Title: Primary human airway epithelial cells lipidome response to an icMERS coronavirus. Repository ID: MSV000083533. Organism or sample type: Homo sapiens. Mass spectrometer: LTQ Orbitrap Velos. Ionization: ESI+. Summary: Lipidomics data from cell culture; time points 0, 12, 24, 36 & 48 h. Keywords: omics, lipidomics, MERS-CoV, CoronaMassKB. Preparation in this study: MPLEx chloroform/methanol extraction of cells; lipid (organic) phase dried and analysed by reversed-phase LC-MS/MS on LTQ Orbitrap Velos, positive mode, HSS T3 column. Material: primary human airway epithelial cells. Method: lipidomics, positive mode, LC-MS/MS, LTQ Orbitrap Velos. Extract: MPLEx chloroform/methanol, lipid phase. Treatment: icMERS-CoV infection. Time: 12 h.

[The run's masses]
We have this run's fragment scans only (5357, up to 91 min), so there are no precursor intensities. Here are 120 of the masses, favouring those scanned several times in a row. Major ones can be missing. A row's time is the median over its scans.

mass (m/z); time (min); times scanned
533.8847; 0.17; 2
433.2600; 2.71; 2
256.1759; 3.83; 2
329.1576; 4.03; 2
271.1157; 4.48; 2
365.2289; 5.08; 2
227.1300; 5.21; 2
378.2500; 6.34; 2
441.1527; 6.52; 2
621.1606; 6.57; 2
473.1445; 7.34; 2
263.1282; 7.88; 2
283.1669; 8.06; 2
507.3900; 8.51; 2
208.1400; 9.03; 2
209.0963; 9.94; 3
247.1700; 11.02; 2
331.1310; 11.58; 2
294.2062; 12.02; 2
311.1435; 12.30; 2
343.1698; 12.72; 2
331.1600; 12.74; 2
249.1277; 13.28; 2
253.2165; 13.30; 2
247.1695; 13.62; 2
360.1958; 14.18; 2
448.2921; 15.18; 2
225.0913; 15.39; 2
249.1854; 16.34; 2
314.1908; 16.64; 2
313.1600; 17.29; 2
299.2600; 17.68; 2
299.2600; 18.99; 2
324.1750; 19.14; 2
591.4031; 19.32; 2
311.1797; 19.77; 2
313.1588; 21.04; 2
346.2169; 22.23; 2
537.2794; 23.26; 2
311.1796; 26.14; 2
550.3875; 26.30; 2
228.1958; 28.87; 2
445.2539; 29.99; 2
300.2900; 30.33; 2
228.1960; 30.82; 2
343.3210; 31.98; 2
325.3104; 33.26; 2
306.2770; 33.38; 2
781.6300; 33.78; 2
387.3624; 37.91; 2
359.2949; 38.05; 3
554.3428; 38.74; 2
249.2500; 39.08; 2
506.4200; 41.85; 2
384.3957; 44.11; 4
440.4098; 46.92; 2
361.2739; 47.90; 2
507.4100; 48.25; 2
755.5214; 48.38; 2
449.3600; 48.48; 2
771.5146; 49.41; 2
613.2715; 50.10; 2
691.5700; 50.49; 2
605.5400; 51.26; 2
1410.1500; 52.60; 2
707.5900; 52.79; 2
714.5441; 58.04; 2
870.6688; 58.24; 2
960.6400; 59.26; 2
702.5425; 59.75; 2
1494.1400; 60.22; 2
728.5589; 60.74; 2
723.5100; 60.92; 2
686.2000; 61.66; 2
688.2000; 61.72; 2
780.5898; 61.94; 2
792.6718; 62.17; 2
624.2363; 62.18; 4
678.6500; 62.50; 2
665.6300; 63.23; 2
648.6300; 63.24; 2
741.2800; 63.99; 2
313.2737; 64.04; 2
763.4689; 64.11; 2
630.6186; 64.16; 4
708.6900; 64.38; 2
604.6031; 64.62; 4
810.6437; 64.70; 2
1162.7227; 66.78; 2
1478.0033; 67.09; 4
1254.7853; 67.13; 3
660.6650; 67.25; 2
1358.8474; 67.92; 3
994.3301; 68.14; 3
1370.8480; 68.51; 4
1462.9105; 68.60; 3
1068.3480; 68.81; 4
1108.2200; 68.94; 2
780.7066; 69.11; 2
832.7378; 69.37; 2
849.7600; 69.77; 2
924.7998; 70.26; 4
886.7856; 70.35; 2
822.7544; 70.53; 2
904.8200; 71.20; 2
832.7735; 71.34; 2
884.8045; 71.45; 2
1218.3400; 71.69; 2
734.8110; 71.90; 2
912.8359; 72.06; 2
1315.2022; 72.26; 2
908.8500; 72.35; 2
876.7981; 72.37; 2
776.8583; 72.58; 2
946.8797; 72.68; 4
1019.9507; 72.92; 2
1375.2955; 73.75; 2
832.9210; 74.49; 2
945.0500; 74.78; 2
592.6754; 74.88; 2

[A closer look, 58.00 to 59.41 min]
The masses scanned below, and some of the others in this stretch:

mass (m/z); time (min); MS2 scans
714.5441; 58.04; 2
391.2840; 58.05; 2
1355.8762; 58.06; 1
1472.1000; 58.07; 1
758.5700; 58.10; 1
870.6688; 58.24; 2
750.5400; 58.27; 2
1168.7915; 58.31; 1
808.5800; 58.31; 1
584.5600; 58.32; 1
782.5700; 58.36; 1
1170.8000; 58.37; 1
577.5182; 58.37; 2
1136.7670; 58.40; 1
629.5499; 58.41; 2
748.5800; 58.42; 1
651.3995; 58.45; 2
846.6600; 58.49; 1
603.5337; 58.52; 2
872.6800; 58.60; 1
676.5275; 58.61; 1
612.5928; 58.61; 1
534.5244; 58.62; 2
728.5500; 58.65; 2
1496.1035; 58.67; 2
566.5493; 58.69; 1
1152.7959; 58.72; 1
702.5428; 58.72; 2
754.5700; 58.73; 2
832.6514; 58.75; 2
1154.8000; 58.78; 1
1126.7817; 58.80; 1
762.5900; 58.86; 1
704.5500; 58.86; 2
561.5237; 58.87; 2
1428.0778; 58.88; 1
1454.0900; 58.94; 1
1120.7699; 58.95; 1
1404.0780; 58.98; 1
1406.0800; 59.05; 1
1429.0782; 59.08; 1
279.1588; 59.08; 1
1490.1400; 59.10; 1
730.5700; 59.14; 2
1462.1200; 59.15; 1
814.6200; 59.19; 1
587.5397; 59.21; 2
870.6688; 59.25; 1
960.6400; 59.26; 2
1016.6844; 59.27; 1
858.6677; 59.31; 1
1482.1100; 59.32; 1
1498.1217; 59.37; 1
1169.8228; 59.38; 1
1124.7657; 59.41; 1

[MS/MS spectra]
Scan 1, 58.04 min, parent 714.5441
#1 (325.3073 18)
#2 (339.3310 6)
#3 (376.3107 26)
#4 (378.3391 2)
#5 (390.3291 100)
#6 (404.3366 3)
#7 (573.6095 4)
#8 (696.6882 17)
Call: Composition C40H77NO7P+; not identified further. This scan alone may not settle the call. Estimated probability 0.98.

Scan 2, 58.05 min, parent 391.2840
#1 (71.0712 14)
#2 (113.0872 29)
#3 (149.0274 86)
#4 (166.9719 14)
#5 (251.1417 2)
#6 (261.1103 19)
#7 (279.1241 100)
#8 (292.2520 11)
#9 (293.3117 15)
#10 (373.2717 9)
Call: Best ion formula, uncertain: C24H39O4+. Some main peaks are unassigned, so the spectrum may be mixed.

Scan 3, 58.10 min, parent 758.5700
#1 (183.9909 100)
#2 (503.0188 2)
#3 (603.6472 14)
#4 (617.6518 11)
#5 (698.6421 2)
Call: Best ion formula, uncertain: C42H81NO8P+. This scan alone may not settle the call.

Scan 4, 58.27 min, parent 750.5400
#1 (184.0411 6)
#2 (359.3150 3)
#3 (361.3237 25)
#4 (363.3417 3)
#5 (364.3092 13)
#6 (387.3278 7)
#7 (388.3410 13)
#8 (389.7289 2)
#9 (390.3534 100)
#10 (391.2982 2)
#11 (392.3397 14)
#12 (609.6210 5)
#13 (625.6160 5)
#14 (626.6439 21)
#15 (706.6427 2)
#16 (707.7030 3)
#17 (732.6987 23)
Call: Composition C43H77NO7P+; not identified further. This scan alone may not settle the call.

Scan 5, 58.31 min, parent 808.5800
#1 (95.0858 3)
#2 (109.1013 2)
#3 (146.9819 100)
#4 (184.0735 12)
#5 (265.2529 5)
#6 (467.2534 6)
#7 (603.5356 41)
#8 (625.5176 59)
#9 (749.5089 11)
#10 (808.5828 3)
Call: A weak lead: PC 36:2, C44H84NO8P, [M+Na]+. This scan alone may not settle the call. Estimated probability 0.58.
Fragment ions:
146.9819 = C2H5NaO4P+
265.2529 = C18H33O+
467.2534 = C23H41NaO6P+
749.5089 = C41H75NaO8P+ (loss of C3H9N)
808.5828 = C44H84NNaO8P+ precursor

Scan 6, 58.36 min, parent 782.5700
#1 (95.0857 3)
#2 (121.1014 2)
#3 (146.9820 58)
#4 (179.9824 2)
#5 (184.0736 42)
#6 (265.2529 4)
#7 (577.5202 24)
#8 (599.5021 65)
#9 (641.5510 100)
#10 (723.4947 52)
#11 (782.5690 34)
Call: Composition C42H82NNaO8P+; not identified further. Estimated probability 0.97. Class: Glycerophospholipids.
Fragment ions:
146.9820 = C2H5NaO4P+
265.2529 = C18H33O+
723.4947 = C39H73NaO8P+ (loss of C3H9N)
782.5690 = C42H82NNaO8P+ precursor

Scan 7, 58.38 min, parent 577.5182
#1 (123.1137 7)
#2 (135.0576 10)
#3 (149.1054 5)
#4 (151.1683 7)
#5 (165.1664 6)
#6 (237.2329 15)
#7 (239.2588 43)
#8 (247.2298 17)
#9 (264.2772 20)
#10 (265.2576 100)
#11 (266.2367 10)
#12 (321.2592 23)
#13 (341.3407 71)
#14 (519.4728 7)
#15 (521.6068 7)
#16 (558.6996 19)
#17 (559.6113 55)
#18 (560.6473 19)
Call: Best ion formula, uncertain: C37H69O4+.

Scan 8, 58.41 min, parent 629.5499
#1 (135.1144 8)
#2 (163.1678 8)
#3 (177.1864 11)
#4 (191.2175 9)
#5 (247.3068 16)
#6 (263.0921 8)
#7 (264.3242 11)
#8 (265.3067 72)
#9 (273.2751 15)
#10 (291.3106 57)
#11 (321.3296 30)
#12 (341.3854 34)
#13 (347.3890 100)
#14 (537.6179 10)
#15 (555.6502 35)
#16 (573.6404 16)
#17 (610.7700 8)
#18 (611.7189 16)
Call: Best ion formula, uncertain: C41H73O4+.

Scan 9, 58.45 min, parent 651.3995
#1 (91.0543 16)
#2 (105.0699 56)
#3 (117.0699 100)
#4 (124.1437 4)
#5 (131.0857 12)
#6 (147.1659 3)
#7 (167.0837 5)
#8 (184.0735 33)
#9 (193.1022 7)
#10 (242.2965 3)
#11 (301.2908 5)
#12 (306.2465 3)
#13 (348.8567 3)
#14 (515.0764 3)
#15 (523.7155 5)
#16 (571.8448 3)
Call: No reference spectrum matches. Candidate ion formulas, none certain: C36H60O8P+, score 0.10. Low-mass fragments fit 131.0857 C10H11+, 117.0699 C9H9+, 105.0699 C8H9+, 91.0543 C7H7+.

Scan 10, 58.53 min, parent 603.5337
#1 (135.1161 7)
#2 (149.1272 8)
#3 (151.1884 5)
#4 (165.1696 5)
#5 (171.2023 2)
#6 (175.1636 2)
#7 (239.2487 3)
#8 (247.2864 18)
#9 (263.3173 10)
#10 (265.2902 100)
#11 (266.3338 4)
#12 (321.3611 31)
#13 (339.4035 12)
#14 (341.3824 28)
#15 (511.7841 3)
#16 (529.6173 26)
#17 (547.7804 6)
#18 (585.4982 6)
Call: Best ion formula, uncertain: C39H71O4+.

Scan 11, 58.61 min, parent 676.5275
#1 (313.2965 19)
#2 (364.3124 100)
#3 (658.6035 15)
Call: A weak lead: PE O-32:1, C37H74NO7P, [M+H]+. Estimated probability 0.61.

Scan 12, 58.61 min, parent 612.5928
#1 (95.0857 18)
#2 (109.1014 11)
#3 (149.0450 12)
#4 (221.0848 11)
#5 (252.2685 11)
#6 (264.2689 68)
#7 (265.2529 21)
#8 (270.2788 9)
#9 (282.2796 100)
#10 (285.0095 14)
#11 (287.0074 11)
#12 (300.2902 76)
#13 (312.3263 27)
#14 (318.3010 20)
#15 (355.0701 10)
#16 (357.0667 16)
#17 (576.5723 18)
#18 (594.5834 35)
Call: Ion C38H78NO4+, likely [M+H]+ of C38H77NO4; structure open. Estimated probability 0.95. Class: Sphingolipids.
Fragment ions:
95.0857 = C7H11+
109.1014 = C8H13+
252.2685 = C17H34N+
264.2689 = C18H34N+
265.2529 = C18H33O+
270.2788 = C17H36NO+
282.2796 = C18H36NO+
300.2902 = C18H38NO2+
312.3263 = C20H42NO+
318.3010 = C18H40NO3+
576.5723 = C38H74NO2+ (loss of 2 H2O)
594.5834 = C38H76NO3+ (loss of H2O)

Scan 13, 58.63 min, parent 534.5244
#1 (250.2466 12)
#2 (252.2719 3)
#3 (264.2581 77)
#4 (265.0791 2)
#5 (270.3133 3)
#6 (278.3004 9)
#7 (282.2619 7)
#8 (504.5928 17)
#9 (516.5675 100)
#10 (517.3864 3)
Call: Composition C35H68NO2+; not identified further. This scan alone may not settle the call. Some main peaks are unassigned, so the spectrum may be mixed.

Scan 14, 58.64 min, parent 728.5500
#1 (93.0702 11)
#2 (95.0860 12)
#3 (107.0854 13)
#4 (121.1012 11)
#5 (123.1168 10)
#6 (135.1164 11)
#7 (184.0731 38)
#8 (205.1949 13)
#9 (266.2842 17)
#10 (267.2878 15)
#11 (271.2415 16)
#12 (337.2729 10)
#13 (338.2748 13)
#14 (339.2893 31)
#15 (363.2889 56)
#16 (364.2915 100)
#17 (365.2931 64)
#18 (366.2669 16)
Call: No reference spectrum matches. No formula scored well. Low-mass fragments fit 135.1164 C10H15+, 123.1168 C9H15+, 121.1012 C9H13+, 107.0854 C8H11+, 95.0860 C7H11+, 93.0702 C7H9+.

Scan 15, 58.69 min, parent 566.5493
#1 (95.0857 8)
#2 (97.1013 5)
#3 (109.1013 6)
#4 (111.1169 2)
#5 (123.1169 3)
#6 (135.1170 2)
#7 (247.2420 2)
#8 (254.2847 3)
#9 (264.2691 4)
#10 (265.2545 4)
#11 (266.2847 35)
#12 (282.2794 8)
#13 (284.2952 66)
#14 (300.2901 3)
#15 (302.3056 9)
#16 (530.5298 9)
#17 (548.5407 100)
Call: Ion C36H72NO3+, likely [M+H]+ of C36H71NO3; structure open. Estimated probability 0.97.
Fragment ions:
95.0857 = C7H11+
97.1013 = C7H13+
109.1013 = C8H13+
264.2691 = C18H34N+
266.2847 = C18H36N+
282.2794 = C18H36NO+
284.2952 = C18H38NO+
302.3056 = C18H40NO2+
530.5298 = C36H68NO+ (loss of 2 H2O)
548.5407 = C36H70NO2+ (loss of H2O)

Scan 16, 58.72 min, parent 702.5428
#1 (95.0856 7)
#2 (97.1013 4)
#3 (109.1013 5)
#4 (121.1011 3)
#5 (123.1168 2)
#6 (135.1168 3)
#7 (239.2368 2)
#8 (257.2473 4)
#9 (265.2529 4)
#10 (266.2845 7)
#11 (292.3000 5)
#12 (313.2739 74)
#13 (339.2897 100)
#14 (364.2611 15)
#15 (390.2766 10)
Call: Composition C39H77NO7P+; not identified further. Estimated probability 0.99. Class: Glycerophospholipids.
Fragment ions:
95.0856 = C7H11+
109.1013 = C8H13+
266.2845 = C18H36N+
292.3000 = C20H38N+
313.2739 = C19H37O3+
339.2897 = C21H39O3+
364.2611 = C18H39NO4P+
390.2766 = C20H41NO4P+

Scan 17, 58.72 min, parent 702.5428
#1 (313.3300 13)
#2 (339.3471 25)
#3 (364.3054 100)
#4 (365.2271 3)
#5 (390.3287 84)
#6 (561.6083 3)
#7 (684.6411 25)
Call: Composition C39H77NO7P+; not identified further. This scan alone may not settle the call.

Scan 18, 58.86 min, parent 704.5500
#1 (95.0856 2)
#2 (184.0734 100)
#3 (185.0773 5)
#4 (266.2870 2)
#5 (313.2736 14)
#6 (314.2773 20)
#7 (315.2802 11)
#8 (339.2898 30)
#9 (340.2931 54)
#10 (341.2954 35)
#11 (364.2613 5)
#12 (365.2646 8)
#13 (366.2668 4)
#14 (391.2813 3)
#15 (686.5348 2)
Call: Best ion formula, uncertain: C39H77NO7P+. The selected precursor is its M+2 isotope peak. Estimated probability 0.66.

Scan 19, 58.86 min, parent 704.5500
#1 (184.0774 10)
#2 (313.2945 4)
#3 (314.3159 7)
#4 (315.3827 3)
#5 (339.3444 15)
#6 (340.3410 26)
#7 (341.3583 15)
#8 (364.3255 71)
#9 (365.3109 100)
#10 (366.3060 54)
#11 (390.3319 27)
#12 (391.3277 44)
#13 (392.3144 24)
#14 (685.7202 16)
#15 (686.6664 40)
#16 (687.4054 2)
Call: Best ion formula, uncertain: C39H77NO7P+. The selected precursor is its M+2 isotope peak.

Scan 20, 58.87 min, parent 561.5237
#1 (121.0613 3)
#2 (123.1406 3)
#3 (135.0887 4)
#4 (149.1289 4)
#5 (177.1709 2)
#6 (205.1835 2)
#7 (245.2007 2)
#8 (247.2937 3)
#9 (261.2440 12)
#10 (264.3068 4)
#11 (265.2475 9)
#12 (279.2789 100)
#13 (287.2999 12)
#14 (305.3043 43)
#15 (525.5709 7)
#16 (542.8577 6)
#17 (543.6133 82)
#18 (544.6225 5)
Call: Best ion formula, uncertain: C37H69O3+. This scan alone may not settle the call. Some main peaks are unassigned, so the spectrum may be mixed.

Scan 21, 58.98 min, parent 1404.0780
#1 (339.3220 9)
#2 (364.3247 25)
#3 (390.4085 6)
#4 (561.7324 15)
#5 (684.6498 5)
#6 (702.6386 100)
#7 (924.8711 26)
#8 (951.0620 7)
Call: Best ion formula, uncertain: C78H153N2O14P2+. This ion alone may not settle the call. Some main peaks are unassigned, so the spectrum may be mixed.

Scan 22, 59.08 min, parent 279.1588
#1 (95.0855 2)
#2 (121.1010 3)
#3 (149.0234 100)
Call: Ion C16H23O4+, likely [M+H]+ of C16H22O4; structure open. Estimated probability 0.99. Class: Benzene and substituted derivatives.
Fragment ions:
149.0234 = C8H5O3+

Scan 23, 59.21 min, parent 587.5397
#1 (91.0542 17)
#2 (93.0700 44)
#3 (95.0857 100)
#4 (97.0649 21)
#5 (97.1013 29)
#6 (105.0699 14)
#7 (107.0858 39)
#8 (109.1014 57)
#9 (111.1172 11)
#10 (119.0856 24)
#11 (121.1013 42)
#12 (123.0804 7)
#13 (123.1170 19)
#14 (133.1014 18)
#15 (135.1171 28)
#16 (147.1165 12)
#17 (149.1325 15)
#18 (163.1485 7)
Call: Best ion formula, uncertain: C39H71O3+. Estimated probability 0.71.
Fragment ions:
91.0542 = C7H7+
93.0700 = C7H9+
95.0857 = C7H11+
97.0649 = C6H9O+
97.1013 = C7H13+
105.0699 = C8H9+
107.0858 = C8H11+
109.1014 = C8H13+
111.1172 = C8H15+
119.0856 = C9H11+
121.1013 = C9H13+
123.0804 = C8H11O+
123.1170 = C9H15+
133.1014 = C10H13+
135.1171 = C10H15+
147.1165 = C11H15+
149.1325 = C11H17+
163.1485 = C12H19+

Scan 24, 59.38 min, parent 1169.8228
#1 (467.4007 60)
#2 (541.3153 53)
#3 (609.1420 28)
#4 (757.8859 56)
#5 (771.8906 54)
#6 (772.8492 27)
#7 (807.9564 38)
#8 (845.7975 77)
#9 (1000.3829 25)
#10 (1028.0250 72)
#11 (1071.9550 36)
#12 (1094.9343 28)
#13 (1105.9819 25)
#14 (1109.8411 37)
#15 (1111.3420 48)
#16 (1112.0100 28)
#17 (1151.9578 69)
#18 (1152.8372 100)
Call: Best ion formula, uncertain: C72H113O12+. Some main peaks are unassigned, so the spectrum may be mixed.

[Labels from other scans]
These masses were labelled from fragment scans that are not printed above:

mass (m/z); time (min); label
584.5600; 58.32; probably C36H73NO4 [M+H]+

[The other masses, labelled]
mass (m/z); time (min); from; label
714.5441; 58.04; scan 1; probably C40H77NO7P+
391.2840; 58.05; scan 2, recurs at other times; tentatively C24H39O4+ (the spectrum may be mixed) (perhaps background, or a peak's tail)
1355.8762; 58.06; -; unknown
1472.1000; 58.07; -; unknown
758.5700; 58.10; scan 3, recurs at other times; tentatively C42H81NO8P+ (perhaps background, or a peak's tail)
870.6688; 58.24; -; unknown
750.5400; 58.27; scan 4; probably C43H77NO7P+
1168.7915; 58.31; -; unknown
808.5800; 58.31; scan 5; tentatively PC 36:2, C44H84NO8P [M+Na]+
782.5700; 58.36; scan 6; C42H82NNaO8P+
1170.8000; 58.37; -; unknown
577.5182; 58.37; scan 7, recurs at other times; tentatively C37H69O4+ (perhaps background, or a peak's tail)
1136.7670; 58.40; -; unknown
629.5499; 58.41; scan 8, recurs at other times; tentatively C41H73O4+ (perhaps background, or a peak's tail)
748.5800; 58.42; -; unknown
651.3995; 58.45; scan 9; unknown
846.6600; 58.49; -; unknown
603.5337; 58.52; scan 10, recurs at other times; tentatively C39H71O4+ (perhaps background, or a peak's tail)
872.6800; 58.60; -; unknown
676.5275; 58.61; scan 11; tentatively PE O-32:1, C37H74NO7P [M+H]+
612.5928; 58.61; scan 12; probably C38H77NO4 [M+H]+
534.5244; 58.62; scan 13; probably C35H68NO2+ (the spectrum may be mixed)
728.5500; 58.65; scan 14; unknown
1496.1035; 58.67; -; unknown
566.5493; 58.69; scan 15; probably C36H71NO3 [M+H]+
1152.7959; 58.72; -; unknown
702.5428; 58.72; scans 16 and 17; C39H77NO7P+
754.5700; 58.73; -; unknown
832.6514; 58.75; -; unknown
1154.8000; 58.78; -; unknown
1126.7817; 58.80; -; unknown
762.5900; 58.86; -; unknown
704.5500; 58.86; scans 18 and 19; perhaps an isotope peak of C39H77NO7P+
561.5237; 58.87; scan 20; tentatively C37H69O3+ (the spectrum may be mixed)
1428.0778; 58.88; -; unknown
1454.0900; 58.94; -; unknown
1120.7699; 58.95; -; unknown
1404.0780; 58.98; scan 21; tentatively C78H153N2O14P2+ (the spectrum may be mixed)
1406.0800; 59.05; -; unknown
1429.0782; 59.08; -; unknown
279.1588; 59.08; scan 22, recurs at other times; probably C16H22O4 [M+H]+ (perhaps background, or a peak's tail)
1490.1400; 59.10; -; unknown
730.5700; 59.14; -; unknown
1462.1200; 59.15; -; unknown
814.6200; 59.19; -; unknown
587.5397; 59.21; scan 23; tentatively C39H71O3+
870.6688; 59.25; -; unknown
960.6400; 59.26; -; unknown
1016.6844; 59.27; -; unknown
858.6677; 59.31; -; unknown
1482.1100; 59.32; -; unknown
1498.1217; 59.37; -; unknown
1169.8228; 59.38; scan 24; tentatively C72H113O12+ (the spectrum may be mixed)
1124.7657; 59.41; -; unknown